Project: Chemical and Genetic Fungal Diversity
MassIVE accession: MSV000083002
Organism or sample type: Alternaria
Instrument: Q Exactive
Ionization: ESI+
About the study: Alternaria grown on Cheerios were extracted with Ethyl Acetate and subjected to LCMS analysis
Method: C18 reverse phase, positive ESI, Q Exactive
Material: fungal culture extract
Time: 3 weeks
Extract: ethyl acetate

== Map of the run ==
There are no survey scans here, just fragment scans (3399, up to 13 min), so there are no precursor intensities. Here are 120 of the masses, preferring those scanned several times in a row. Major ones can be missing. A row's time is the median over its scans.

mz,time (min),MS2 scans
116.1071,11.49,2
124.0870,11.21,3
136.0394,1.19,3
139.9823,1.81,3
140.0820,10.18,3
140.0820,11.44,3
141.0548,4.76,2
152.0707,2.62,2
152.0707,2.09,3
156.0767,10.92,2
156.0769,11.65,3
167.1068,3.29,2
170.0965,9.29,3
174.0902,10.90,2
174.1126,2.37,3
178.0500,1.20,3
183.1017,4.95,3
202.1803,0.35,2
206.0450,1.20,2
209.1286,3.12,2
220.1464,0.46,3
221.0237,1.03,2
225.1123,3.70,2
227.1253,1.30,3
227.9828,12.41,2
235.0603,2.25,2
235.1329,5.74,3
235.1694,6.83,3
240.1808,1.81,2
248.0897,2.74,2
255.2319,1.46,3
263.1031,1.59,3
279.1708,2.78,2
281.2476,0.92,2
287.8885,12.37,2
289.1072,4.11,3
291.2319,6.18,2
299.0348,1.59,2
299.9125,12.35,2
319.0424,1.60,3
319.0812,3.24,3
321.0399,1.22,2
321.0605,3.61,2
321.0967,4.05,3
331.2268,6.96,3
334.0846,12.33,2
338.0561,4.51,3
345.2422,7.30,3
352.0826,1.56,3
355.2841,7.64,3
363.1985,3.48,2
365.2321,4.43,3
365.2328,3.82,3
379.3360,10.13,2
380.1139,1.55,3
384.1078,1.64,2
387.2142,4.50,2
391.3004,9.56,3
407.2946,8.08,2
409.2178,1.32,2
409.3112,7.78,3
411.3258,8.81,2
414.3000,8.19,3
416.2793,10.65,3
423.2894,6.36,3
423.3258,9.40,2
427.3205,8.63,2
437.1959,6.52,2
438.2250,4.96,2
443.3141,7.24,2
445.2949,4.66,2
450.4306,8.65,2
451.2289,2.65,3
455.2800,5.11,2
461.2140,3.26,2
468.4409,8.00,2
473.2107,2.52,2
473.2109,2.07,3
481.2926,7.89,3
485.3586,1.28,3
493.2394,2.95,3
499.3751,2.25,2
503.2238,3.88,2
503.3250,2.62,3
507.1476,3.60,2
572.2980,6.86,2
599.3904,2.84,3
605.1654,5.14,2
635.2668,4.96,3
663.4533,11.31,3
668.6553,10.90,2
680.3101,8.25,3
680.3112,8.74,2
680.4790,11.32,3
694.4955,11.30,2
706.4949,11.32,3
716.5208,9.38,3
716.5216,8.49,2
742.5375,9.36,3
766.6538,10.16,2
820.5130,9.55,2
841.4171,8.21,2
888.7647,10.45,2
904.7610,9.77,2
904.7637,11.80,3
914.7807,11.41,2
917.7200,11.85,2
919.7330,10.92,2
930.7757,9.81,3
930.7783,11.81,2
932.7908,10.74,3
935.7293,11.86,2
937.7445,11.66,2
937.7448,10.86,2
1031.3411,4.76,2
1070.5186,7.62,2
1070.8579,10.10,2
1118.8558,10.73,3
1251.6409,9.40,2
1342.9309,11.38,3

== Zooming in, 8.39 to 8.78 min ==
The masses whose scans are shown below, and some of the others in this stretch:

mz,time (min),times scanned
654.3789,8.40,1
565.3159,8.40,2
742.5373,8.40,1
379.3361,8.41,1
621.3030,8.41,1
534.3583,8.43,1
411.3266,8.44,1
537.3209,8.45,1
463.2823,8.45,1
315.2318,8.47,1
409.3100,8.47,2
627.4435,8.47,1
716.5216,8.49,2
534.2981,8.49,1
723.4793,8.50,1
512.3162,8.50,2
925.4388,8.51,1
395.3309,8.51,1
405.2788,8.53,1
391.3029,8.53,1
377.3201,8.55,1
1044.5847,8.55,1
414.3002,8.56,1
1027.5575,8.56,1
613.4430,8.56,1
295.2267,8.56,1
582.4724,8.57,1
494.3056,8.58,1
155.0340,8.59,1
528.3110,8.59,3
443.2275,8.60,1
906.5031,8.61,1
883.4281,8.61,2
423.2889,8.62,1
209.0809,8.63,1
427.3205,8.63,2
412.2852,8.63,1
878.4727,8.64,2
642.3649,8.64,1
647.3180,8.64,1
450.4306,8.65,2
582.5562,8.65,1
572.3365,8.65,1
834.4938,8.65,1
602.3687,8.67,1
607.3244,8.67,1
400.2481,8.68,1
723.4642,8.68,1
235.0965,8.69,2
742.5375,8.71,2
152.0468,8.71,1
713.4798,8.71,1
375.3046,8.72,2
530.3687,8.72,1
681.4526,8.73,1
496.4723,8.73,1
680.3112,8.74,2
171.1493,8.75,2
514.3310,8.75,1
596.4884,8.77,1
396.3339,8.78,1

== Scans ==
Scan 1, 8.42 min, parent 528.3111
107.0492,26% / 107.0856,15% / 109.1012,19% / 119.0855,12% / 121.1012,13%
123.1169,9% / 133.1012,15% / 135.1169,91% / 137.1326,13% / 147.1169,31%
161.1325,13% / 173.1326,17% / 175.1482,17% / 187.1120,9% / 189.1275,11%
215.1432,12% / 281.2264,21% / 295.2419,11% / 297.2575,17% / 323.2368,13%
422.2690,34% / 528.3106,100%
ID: Ion C34H42NO4+, likely [M+H]+ of C34H41NO4; structure open.
Structure candidates for C34H41NO4 [M+H]+, most likely first: Phomapyrrolidone B, CC1=CC2(C)C(=C(C)C3C4CC(C)CC(C)C4C4Oc5ccc(cc5)CC5C(O)=NC(=O)C5C(=O)C2C43)C1C (10%); not listed (90%)
Annotated peaks: 528.3106 = C34H42NO4+ precursor; 422.2690 = C27H36NO3+; 323.2368 = C23H31O+; 297.2575 = C22H33+; 295.2419 = C22H31+; 281.2264 = C21H29+; 215.1432 = C15H19O+; 189.1275 = C13H17O+; 187.1120 = C13H15O+; 175.1482 = C13H19+; 173.1326 = C13H17+; 161.1325 = C12H17+; 147.1169 = C11H15+; 137.1326 = C10H17+; 135.1169 = C10H15+; 133.1012 = C10H13+; 123.1169 = C9H15+; 121.1012 = C9H13+; 119.0855 = C9H11+; 109.1012 = C8H13+; 107.0856 = C8H11+; 107.0492 = C7H7O+

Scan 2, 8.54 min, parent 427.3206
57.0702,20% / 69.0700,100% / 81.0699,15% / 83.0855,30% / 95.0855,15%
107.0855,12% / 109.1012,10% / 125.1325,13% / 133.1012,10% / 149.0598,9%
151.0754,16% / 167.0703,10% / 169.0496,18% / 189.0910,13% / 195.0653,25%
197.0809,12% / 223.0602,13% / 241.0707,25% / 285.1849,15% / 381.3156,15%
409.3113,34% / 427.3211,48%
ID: The ion is C28H43O3+. Class: Steroids and steroid derivatives.
Annotated peaks: 427.3211 = C28H43O3+ precursor; 409.3113 = C28H41O2+ (loss of H2O); 381.3156 = C27H41O+ (loss of CH2O2); 285.1849 = C19H25O2+; 189.0910 = C12H13O2+; 167.0703 = C9H11O3+; 151.0754 = C9H11O2+; 149.0598 = C9H9O2+; 133.1012 = C10H13+; 125.1325 = C9H17+; 109.1012 = C8H13+; 107.0855 = C8H11+; 95.0855 = C7H11+; 83.0855 = C6H11+; 81.0699 = C6H9+; 69.0700 = C5H9+; 57.0702 = C4H9+

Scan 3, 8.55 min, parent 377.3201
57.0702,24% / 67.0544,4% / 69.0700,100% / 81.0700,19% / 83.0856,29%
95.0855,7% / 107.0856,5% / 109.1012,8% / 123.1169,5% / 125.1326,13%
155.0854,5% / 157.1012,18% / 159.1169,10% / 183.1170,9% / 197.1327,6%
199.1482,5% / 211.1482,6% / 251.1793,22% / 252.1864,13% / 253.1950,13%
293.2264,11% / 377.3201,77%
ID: The ion is C28H41+. Class: Steroids and steroid derivatives.
Annotated peaks: 377.3201 = C28H41+ precursor; 293.2264 = C22H29+ (loss of C6H12); 253.1950 = C19H25+; 252.1864 = C19H24+•; 251.1793 = C19H23+; 211.1482 = C16H19+; 199.1482 = C15H19+; 197.1327 = C15H17+; 183.1170 = C14H15+; 159.1169 = C12H15+; 157.1012 = C12H13+; 155.0854 = C12H11+; 125.1326 = C9H17+; 123.1169 = C9H15+; 109.1012 = C8H13+; 107.0856 = C8H11+; 95.0855 = C7H11+; 83.0856 = C6H11+; 81.0700 = C6H9+; 69.0700 = C5H9+; 67.0544 = C5H7+; 57.0702 = C4H9+

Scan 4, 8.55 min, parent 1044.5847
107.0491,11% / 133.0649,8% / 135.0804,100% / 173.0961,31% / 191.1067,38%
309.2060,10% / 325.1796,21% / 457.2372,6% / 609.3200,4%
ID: Ion C63H82NO12+, likely [M+NH4]+ of C63H78O12; structure open.
Annotated peaks: 609.3200 = C39H45O6+; 457.2372 = C30H33O4+; 325.1796 = C21H25O3+; 309.2060 = C18H29O4+; 191.1067 = C12H15O2+; 173.0961 = C12H13O+; 135.0804 = C9H11O+; 133.0649 = C9H9O+; 107.0491 = C7H7O+

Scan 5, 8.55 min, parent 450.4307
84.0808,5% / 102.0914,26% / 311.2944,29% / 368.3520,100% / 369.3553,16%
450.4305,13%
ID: The ion is C29H56NO2+.
Annotated peaks: 450.4305 = C29H56NO2+ precursor; 368.3520 = C23H46NO2+ (loss of C6H10); 311.2944 = C20H39O2+; 102.0914 = C5H12NO+; 84.0808 = C5H10N+

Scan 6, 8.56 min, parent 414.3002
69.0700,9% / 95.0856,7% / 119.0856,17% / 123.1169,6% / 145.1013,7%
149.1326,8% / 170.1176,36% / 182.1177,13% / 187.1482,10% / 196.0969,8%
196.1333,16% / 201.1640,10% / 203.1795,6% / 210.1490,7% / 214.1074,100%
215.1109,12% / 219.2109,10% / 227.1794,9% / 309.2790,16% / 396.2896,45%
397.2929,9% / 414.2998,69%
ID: Ion C26H40NO3+, likely [M+H]+ of C26H39NO3; structure open.
Structure candidates for C26H39NO3 [M+H]+, most likely first: CC=C(C)C1C=CC2CC(C)CC(C)C2C1C(O)=C1C(=O)C(C(C)CC)N(C)C1=O (28%); Trichobotrysin E, CC=C(C)C1C(C)=CC2CCCC(C)C2C1C(O)=C1C(=O)C(C(C)CC)N(C)C1=O (17%); not listed (55%)
Annotated peaks: 414.2998 = C26H40NO3+ precursor; 396.2896 = C26H38NO2+ (loss of H2O); 309.2790 = C20H37O2+; 227.1794 = C17H23+; 219.2109 = C16H27+; 210.1490 = C12H20NO2+; 203.1795 = C15H23+; 201.1640 = C15H21+; 196.1333 = C11H18NO2+; 196.0969 = C10H14NO3+; 187.1482 = C14H19+; 182.1177 = C10H16NO2+; 170.1176 = C9H16NO2+; 149.1326 = C11H17+; 145.1013 = C11H13+; 123.1169 = C9H15+; 119.0856 = C9H11+; 95.0856 = C7H11+; 69.0700 = C5H9+

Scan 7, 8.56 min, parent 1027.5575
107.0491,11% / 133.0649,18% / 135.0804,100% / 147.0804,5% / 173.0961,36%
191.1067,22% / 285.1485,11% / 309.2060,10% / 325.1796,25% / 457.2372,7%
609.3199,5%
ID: Elutes with scan 4, and together they fit one molecule, C63H78O12, as [M+NH4]+ there and [M+H]+ here. So this ion is probably C63H79O12+.
Annotated peaks: 609.3199 = C39H45O6+; 457.2372 = C30H33O4+; 325.1796 = C21H25O3+; 309.2060 = C18H29O4+; 285.1485 = C18H21O3+; 191.1067 = C12H15O2+; 173.0961 = C12H13O+; 147.0804 = C10H11O+; 135.0804 = C9H11O+; 133.0649 = C9H9O+; 107.0491 = C7H7O+

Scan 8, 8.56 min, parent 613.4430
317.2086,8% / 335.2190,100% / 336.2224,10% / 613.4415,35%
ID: Tentative composition C33H61N2O8+. This scan alone may not settle the call.

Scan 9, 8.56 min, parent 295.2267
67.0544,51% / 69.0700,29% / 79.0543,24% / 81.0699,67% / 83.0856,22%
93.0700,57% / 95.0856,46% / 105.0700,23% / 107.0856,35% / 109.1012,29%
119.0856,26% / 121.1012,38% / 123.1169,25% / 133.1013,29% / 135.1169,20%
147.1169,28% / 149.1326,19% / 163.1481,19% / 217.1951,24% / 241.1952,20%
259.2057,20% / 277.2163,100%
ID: The ion is C18H31O3+.
Annotated peaks: 277.2163 = C18H29O2+ (loss of H2O); 259.2057 = C18H27O+ (loss of 2 H2O); 241.1952 = C18H25+ (loss of 3 H2O); 217.1951 = C16H25+ (loss of C2H6O3); 163.1481 = C12H19+; 149.1326 = C11H17+; 147.1169 = C11H15+; 135.1169 = C10H15+; 133.1013 = C10H13+; 123.1169 = C9H15+; 121.1012 = C9H13+; 119.0856 = C9H11+; 109.1012 = C8H13+; 107.0856 = C8H11+; 105.0700 = C8H9+; 95.0856 = C7H11+; 93.0700 = C7H9+; 83.0856 = C6H11+; 81.0699 = C6H9+; 79.0543 = C6H7+; 69.0700 = C5H9+; 67.0544 = C5H7+

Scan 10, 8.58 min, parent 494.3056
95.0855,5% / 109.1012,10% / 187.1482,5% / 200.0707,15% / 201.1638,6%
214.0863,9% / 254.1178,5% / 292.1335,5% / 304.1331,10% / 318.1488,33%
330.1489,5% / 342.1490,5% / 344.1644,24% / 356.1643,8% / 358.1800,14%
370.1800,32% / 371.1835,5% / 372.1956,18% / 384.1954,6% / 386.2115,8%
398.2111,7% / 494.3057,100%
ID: Candidate ion formulas, none certain: C34H40NO2+ 0.78. If C34H40NO2+: peaks explained: 398.2111 C27H28NO2+, 386.2115 C26H28NO2+, 384.1954 C26H26NO2+, 372.1956 C25H26NO2+, 370.1800 C25H24NO2+, 358.1800 C24H24NO2+, 356.1643 C24H22NO2+, 344.1644 C23H22NO2+, 342.1490 C23H20NO2+, 330.1489 C22H20NO2+, 318.1488 C21H20NO2+, 304.1331 C20H18NO2+, 292.1335 C19H18NO2+, 254.1178 C16H16NO2+, 214.0863 C13H12NO2+, 201.1638 C15H21+, 200.0707 C12H10NO2+, 187.1482 C14H19+, 109.1012 C8H13+, 95.0855 C7H11+.

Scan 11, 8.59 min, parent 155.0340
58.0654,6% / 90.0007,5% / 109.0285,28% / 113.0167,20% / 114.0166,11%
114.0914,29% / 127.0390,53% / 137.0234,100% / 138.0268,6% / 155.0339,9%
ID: Ion C7H7O4+, likely [M+H]+ of C7H6O4; structure open.
Structure candidates for C7H6O4 [M+H]+, most likely first: Xylaric acid, O=C(O)Cc1coccc1=O (8%); 2,3-Dihydroxybenzoic acid, O=C(O)c1cccc(O)c1O (5%); 3,7-Dihydroxytropolone, O=c1c(O)cccc(O)c1O (3%); not listed (84%)
Annotated peaks: 155.0339 = C7H7O4+ precursor; 137.0234 = C7H5O3+ (loss of H2O); 127.0390 = C6H7O3+ (loss of CO); 109.0285 = C6H5O2+ (loss of CH2O2)

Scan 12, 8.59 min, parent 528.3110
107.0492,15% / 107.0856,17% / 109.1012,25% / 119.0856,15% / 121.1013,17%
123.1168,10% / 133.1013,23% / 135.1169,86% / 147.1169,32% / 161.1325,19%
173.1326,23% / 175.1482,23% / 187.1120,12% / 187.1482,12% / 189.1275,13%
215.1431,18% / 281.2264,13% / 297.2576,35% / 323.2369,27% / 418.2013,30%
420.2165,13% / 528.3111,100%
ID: Ion C34H42NO4+, likely [M+H]+ of C34H41NO4; structure open.
Structure candidates for C34H41NO4 [M+H]+, most likely first: Phomapyrrolidone B, CC1=CC2(C)C(=C(C)C3C4CC(C)CC(C)C4C4Oc5ccc(cc5)CC5C(O)=NC(=O)C5C(=O)C2C43)C1C (10%); not listed (90%)
Annotated peaks: 528.3111 = C34H42NO4+ precursor; 420.2165 = C26H30NO4+; 418.2013 = C26H28NO4+; 323.2369 = C23H31O+; 297.2576 = C22H33+; 281.2264 = C21H29+; 215.1431 = C15H19O+; 189.1275 = C13H17O+; 187.1482 = C14H19+; 187.1120 = C13H15O+; 175.1482 = C13H19+; 173.1326 = C13H17+; 161.1325 = C12H17+; 147.1169 = C11H15+; 135.1169 = C10H15+; 133.1013 = C10H13+; 123.1168 = C9H15+; 121.1013 = C9H13+; 119.0856 = C9H11+; 109.1012 = C8H13+; 107.0856 = C8H11+; 107.0492 = C7H7O+

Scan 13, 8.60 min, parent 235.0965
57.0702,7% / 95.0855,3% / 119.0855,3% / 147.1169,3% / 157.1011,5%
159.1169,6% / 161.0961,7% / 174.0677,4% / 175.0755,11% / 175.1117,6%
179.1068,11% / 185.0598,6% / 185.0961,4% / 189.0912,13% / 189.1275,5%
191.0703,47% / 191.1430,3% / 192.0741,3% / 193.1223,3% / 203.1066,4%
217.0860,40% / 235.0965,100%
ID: Ion C13H15O4+, likely [M+H]+ of C13H14O4; structure open.
Annotated peaks: 235.0965 = C13H15O4+ precursor; 217.0860 = C13H13O3+ (loss of H2O); 191.0703 = C11H11O3+ (loss of C2H4O); 189.0912 = C12H13O2+ (loss of CH2O2); 185.0598 = C12H9O2+; 179.1068 = C11H15O2+ (loss of C2O2); 175.0755 = C11H11O2+ (loss of C2H4O2); 161.0961 = C11H13O+ (loss of C2H2O3); 157.1011 = C12H13+ (loss of CH2O4); 147.1169 = C11H15+ (loss of C2O4); 119.0855 = C9H11+; 95.0855 = C7H11+; 57.0702 = C4H9+

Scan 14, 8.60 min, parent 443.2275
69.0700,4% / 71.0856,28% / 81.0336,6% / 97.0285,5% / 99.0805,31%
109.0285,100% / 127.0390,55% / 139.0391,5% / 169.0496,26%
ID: The ion is C22H35O9+.
Annotated peaks: 169.0496 = C8H9O4+; 139.0391 = C7H7O3+; 127.0390 = C6H7O3+; 109.0285 = C6H5O2+; 99.0805 = C6H11O+; 97.0285 = C5H5O2+; 81.0336 = C5H5O+; 71.0856 = C5H11+; 69.0700 = C5H9+

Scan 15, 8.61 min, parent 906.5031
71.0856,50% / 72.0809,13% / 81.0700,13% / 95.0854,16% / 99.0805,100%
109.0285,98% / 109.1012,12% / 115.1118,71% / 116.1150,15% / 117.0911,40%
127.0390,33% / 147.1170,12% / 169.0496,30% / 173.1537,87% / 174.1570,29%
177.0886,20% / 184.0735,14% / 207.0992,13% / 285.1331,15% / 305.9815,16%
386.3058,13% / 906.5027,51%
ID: Tentative composition C44H76NO18+. This scan alone may not settle the call.
Annotated peaks: 906.5027 = C44H76NO18+ precursor; 386.3058 = C25H40NO2+; 285.1331 = C14H21O6+; 173.1537 = C10H21O2+; 169.0496 = C8H9O4+; 147.1170 = C11H15+; 127.0390 = C6H7O3+; 117.0911 = C6H13O2+; 115.1118 = C7H15O+; 109.1012 = C8H13+; 109.0285 = C6H5O2+; 99.0805 = C6H11O+; 95.0854 = C7H11+; 81.0700 = C6H9+; 71.0856 = C5H11+

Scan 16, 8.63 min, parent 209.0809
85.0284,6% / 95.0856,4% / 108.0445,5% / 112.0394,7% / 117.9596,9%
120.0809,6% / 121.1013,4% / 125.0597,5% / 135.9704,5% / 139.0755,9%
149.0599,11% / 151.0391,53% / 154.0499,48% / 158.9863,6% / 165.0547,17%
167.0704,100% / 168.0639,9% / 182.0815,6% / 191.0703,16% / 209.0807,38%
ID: Ion C11H13O4+, likely [M+H]+ of C11H12O4; structure open.
Structure candidates for C11H12O4 [M+H]+, most likely first: Cc1cc(O)cc2c1C(=O)CC(C)(O)O2 (in silico) (8%); 1-(2,4-dihydroxy-6-methylphenyl)butane-1,3-dione, CC(=O)CC(=O)c1c(C)cc(O)cc1O (7%); 2,5-dihydroxy-2,8-dimethyl-3H-chromen-4-one, Cc1ccc(O)c2c1OC(C)(O)CC2=O (3%); 2,5-dihydroxy-2,6-dimethyl-3H-chromen-4-one, Cc1ccc2c(c1O)C(=O)CC(C)(O)O2 (3%); not listed (79%)
Annotated peaks: 209.0807 = C11H13O4+ precursor; 191.0703 = C11H11O3+ (loss of H2O); 167.0704 = C9H11O3+ (loss of C2H2O); 165.0547 = C9H9O3+ (loss of C2H4O); 151.0391 = C8H7O3+ (loss of C3H6O); 149.0599 = C9H9O2+ (loss of C2H4O2); 139.0755 = C8H11O2+ (loss of C3H2O2); 125.0597 = C7H9O2+ (loss of C4H4O2); 121.1013 = C9H13+ (loss of C2O4); 95.0856 = C7H11+; 85.0284 = C4H5O2+

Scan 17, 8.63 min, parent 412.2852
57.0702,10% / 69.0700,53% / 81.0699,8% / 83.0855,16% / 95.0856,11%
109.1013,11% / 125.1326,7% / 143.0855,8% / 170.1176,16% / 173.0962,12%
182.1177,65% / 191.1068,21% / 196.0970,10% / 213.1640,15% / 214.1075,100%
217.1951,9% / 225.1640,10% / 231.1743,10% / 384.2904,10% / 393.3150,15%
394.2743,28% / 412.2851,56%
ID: Ion C26H38NO3+, likely [M+H]+ of C26H37NO3; structure open.
Annotated peaks: 412.2851 = C26H38NO3+ precursor; 394.2743 = C26H36NO2+ (loss of H2O); 384.2904 = C25H38NO2+ (loss of CO); 231.1743 = C16H23O+; 225.1640 = C17H21+; 217.1951 = C16H25+; 213.1640 = C16H21+; 196.0970 = C10H14NO3+; 191.1068 = C12H15O2+; 182.1177 = C10H16NO2+; 173.0962 = C12H13O+; 170.1176 = C9H16NO2+; 143.0855 = C11H11+; 125.1326 = C9H17+; 109.1013 = C8H13+; 95.0856 = C7H11+; 83.0855 = C6H11+; 81.0699 = C6H9+; 69.0700 = C5H9+; 57.0702 = C4H9+

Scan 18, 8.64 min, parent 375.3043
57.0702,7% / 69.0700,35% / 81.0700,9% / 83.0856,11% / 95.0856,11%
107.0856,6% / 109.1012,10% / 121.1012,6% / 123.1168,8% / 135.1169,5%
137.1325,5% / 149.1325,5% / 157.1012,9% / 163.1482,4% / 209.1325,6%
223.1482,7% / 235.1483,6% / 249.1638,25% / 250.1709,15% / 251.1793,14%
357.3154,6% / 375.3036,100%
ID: The ion is C28H39+.
Annotated peaks: 375.3036 = C28H39+ precursor; 251.1793 = C19H23+; 250.1709 = C19H22+•; 249.1638 = C19H21+; 235.1483 = C18H19+; 223.1482 = C17H19+; 209.1325 = C16H17+; 163.1482 = C12H19+; 157.1012 = C12H13+; 149.1325 = C11H17+; 137.1325 = C10H17+; 135.1169 = C10H15+; 123.1168 = C9H15+; 121.1012 = C9H13+; 109.1012 = C8H13+; 107.0856 = C8H11+; 95.0856 = C7H11+; 83.0856 = C6H11+; 81.0700 = C6H9+; 69.0700 = C5H9+; 57.0702 = C4H9+

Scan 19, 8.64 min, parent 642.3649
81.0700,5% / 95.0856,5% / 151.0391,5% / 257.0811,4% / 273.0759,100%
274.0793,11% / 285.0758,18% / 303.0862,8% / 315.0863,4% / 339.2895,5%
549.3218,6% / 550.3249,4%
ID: By mass alone: 95.0856 C7H11+, 81.0700 C6H9+.

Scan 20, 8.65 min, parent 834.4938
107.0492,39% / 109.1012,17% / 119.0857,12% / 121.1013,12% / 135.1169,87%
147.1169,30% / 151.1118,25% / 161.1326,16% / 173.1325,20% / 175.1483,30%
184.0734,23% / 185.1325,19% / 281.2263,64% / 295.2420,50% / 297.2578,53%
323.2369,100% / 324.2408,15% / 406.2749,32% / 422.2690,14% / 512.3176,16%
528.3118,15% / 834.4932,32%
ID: By mass alone: 173.1325 C13H17+, 161.1326 C12H17+, 151.1118 C10H15O+, 147.1169 C11H15+, 135.1169 C10H15+, 121.1013 C9H13+, 119.0857 C9H11+, 109.1012 C8H13+, 107.0492 C7H7O+.

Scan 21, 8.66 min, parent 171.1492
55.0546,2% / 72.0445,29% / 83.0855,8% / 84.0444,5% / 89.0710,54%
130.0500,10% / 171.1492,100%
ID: Ion C9H19N2O+, likely [M+H]+ of C9H18N2O; structure open.
Structure candidates for C9H18N2O [M+H]+, most likely first: 3-Cyclohexyl-1,1-dimethylurea, CN(C)C(=O)NC1CCCCC1 (14%); not listed (86%)
Annotated peaks: 171.1492 = C9H19N2O+ precursor; 89.0710 = C3H9N2O+ (loss of C6H10); 84.0444 = C4H6NO+ (loss of C5H13N); 83.0855 = C6H11+ (loss of C3H8N2O); 72.0445 = C3H6NO+ (loss of C6H13N); 55.0546 = C4H7+

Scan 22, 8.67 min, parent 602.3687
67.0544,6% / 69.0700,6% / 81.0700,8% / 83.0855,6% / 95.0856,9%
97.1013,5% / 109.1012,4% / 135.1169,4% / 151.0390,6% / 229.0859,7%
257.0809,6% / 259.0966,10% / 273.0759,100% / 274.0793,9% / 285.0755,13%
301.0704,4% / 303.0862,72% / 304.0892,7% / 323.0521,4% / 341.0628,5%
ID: Tentative composition C34H52NO8+.
Annotated peaks: 303.0862 = C16H15O6+; 301.0704 = C16H13O6+; 285.0755 = C16H13O5+; 273.0759 = C15H13O5+; 259.0966 = C15H15O4+; 257.0809 = C15H13O4+; 229.0859 = C14H13O3+; 151.0390 = C8H7O3+; 135.1169 = C10H15+; 109.1012 = C8H13+; 97.1013 = C7H13+; 95.0856 = C7H11+; 83.0855 = C6H11+; 81.0700 = C6H9+; 69.0700 = C5H9+; 67.0544 = C5H7+

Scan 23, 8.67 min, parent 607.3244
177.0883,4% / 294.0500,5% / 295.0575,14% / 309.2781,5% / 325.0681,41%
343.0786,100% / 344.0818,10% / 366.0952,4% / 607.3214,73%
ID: The ion is C34H48NaO8+.
Annotated peaks: 607.3214 = C34H48NaO8+ precursor; 343.0786 = C16H16NaO7+; 325.0681 = C16H14NaO6+; 309.2781 = C20H37O2+; 295.0575 = C15H12NaO5+; 177.0883 = C9H14NaO2+

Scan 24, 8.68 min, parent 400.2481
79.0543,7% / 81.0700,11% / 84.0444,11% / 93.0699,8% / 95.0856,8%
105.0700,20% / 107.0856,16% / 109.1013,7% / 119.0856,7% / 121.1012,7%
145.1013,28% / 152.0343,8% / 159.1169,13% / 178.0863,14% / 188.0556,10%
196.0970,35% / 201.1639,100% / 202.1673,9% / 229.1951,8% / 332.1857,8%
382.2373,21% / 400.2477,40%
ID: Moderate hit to Altersetin, CC=CC=CC1C=CC2CC(C)CCC2C1(C)C(O)=C1C(=O)C(C(C)O)N=C1O; C24H33NO4 as [M+H]+. The formula is firmer than the structure. Could also be CC=CC=CC1C=CC2CC(C)CCC2C1(C)C(=O)c1c(O)[nH]c(C(C)O)c1O. Class: Organoheterocyclic compounds > Pyrrolines.
Annotated peaks: 400.2477 = C24H34NO4+ precursor; 382.2373 = C24H32NO3+ (loss of H2O); 332.1857 = C19H26NO4+ (loss of C5H8); 201.1639 = C15H21+; 196.0970 = C10H14NO3+; 178.0863 = C10H12NO2+; 159.1169 = C12H15+; 152.0343 = C7H6NO3+; 145.1013 = C11H13+; 121.1012 = C9H13+; 119.0856 = C9H11+; 109.1013 = C8H13+; 107.0856 = C8H11+; 105.0700 = C8H9+; 95.0856 = C7H11+; 93.0699 = C7H9+; 84.0444 = C4H6NO+; 81.0700 = C6H9+; 79.0543 = C6H7+

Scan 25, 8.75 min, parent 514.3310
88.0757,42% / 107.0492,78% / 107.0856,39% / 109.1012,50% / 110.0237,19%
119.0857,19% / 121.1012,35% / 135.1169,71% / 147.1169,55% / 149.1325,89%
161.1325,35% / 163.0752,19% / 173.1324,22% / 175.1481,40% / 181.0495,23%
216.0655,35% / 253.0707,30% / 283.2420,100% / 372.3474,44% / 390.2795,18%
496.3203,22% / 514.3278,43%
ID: Tentative composition C26H48N3O5S+. Class: Steroids and steroid derivatives.
Structure candidates for C26H47N3O5S [M+H]+, most likely first: CCC1C(O)C2C3CCC(C(C)CCNC(=O)NS(N)(=O)=O)C3(C)CCC2C2(C)CCC(O)CC12 (38%); CCC1C(O)C2C3CCC(CCCNC(=O)NS(=O)(=O)NC)C3(C)CCC2C2(C)CCC(O)CC12 (3%); not listed (59%)
Annotated peaks: 514.3278 = C26H48N3O5S+ precursor; 496.3203 = C26H46N3O4S+ (loss of H2O); 390.2795 = C19H40N3O3S+; 372.3474 = C22H46NO3+; 283.2420 = C21H31+; 181.0495 = C9H9O4+; 175.1481 = C13H19+; 173.1324 = C13H17+; 163.0752 = C10H11O2+; 161.1325 = C12H17+; 149.1325 = C11H17+; 147.1169 = C11H15+; 135.1169 = C10H15+; 121.1012 = C9H13+; 119.0857 = C9H11+; 110.0237 = C5H4NO2+; 109.1012 = C8H13+; 107.0856 = C8H11+; 107.0492 = C7H7O+; 88.0757 = C4H10NO+

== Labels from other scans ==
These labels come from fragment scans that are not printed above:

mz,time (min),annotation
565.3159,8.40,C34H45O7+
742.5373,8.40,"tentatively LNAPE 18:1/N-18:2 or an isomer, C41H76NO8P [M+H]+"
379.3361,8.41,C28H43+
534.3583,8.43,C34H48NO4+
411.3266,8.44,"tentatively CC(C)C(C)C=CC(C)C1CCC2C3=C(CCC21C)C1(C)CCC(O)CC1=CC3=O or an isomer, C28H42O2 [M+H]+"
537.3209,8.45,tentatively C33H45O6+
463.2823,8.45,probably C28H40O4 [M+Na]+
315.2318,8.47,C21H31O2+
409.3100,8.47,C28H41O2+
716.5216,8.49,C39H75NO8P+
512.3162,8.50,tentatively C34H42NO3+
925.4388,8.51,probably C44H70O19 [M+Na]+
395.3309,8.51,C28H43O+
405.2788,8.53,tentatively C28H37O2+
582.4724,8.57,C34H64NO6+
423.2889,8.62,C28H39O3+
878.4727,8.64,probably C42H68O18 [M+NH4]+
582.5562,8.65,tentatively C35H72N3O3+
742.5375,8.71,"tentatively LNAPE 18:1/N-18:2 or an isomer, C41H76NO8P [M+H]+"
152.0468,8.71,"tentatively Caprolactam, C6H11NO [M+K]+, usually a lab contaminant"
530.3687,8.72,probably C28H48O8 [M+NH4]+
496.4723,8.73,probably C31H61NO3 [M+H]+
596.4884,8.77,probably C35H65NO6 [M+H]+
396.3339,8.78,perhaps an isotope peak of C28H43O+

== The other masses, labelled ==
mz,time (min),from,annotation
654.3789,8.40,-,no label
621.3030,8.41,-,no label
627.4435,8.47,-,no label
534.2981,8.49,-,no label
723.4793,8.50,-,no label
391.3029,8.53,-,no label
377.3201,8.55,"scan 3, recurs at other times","C28H41+ (perhaps background, or a peak's tail)"
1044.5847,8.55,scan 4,probably C63H78O12 [M+NH4]+
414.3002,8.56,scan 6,probably C26H39NO3 [M+H]+
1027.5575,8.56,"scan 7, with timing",probably [M+H]+ of the molecule that gives 1044.5847 (C63H78O12)
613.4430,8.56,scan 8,tentatively C33H61N2O8+
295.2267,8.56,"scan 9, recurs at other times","C18H31O3+ (perhaps background, or a peak's tail)"
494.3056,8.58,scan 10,no label
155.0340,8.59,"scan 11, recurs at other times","probably C7H6O4 [M+H]+ (perhaps background, or a peak's tail)"
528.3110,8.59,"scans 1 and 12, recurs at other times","probably C34H41NO4 [M+H]+ (perhaps background, or a peak's tail)"
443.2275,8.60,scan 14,C22H35O9+
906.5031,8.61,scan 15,tentatively C44H76NO18+
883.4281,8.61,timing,probably [M+Na]+ of the molecule that gives 878.4727 (C42H68O18)
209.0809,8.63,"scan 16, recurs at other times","probably C11H12O4 [M+H]+ (perhaps background, or a peak's tail)"
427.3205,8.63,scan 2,C28H43O3+
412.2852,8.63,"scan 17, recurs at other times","probably C26H37NO3 [M+H]+ (perhaps background, or a peak's tail)"
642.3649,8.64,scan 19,no label
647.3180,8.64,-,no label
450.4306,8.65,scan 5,C29H56NO2+
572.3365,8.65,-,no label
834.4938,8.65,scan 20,no label
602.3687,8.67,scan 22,tentatively C34H52NO8+
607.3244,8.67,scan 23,C34H48NaO8+
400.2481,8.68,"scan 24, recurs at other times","tentatively Altersetin or an isomer, C24H33NO4 [M+H]+ (perhaps background, or a peak's tail)"
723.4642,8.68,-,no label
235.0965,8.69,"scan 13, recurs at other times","probably C13H14O4 [M+H]+ (perhaps background, or a peak's tail)"
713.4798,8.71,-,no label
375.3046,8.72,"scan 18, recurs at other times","C28H39+ (perhaps background, or a peak's tail)"
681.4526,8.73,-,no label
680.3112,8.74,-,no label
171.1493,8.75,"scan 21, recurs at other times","probably C9H18N2O [M+H]+ (perhaps background, or a peak's tail)"
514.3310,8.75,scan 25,tentatively C26H48N3O5S+

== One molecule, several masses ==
- At 8.55 min, 2 masses probably come from one molecule, C63H78O12: 1044.5847 [M+NH4]+ and 1027.5575 [M+H]+.
- At 8.64 min, 2 masses probably come from one molecule, C42H68O18: 878.4727 [M+NH4]+ and 883.4281 [M+Na]+.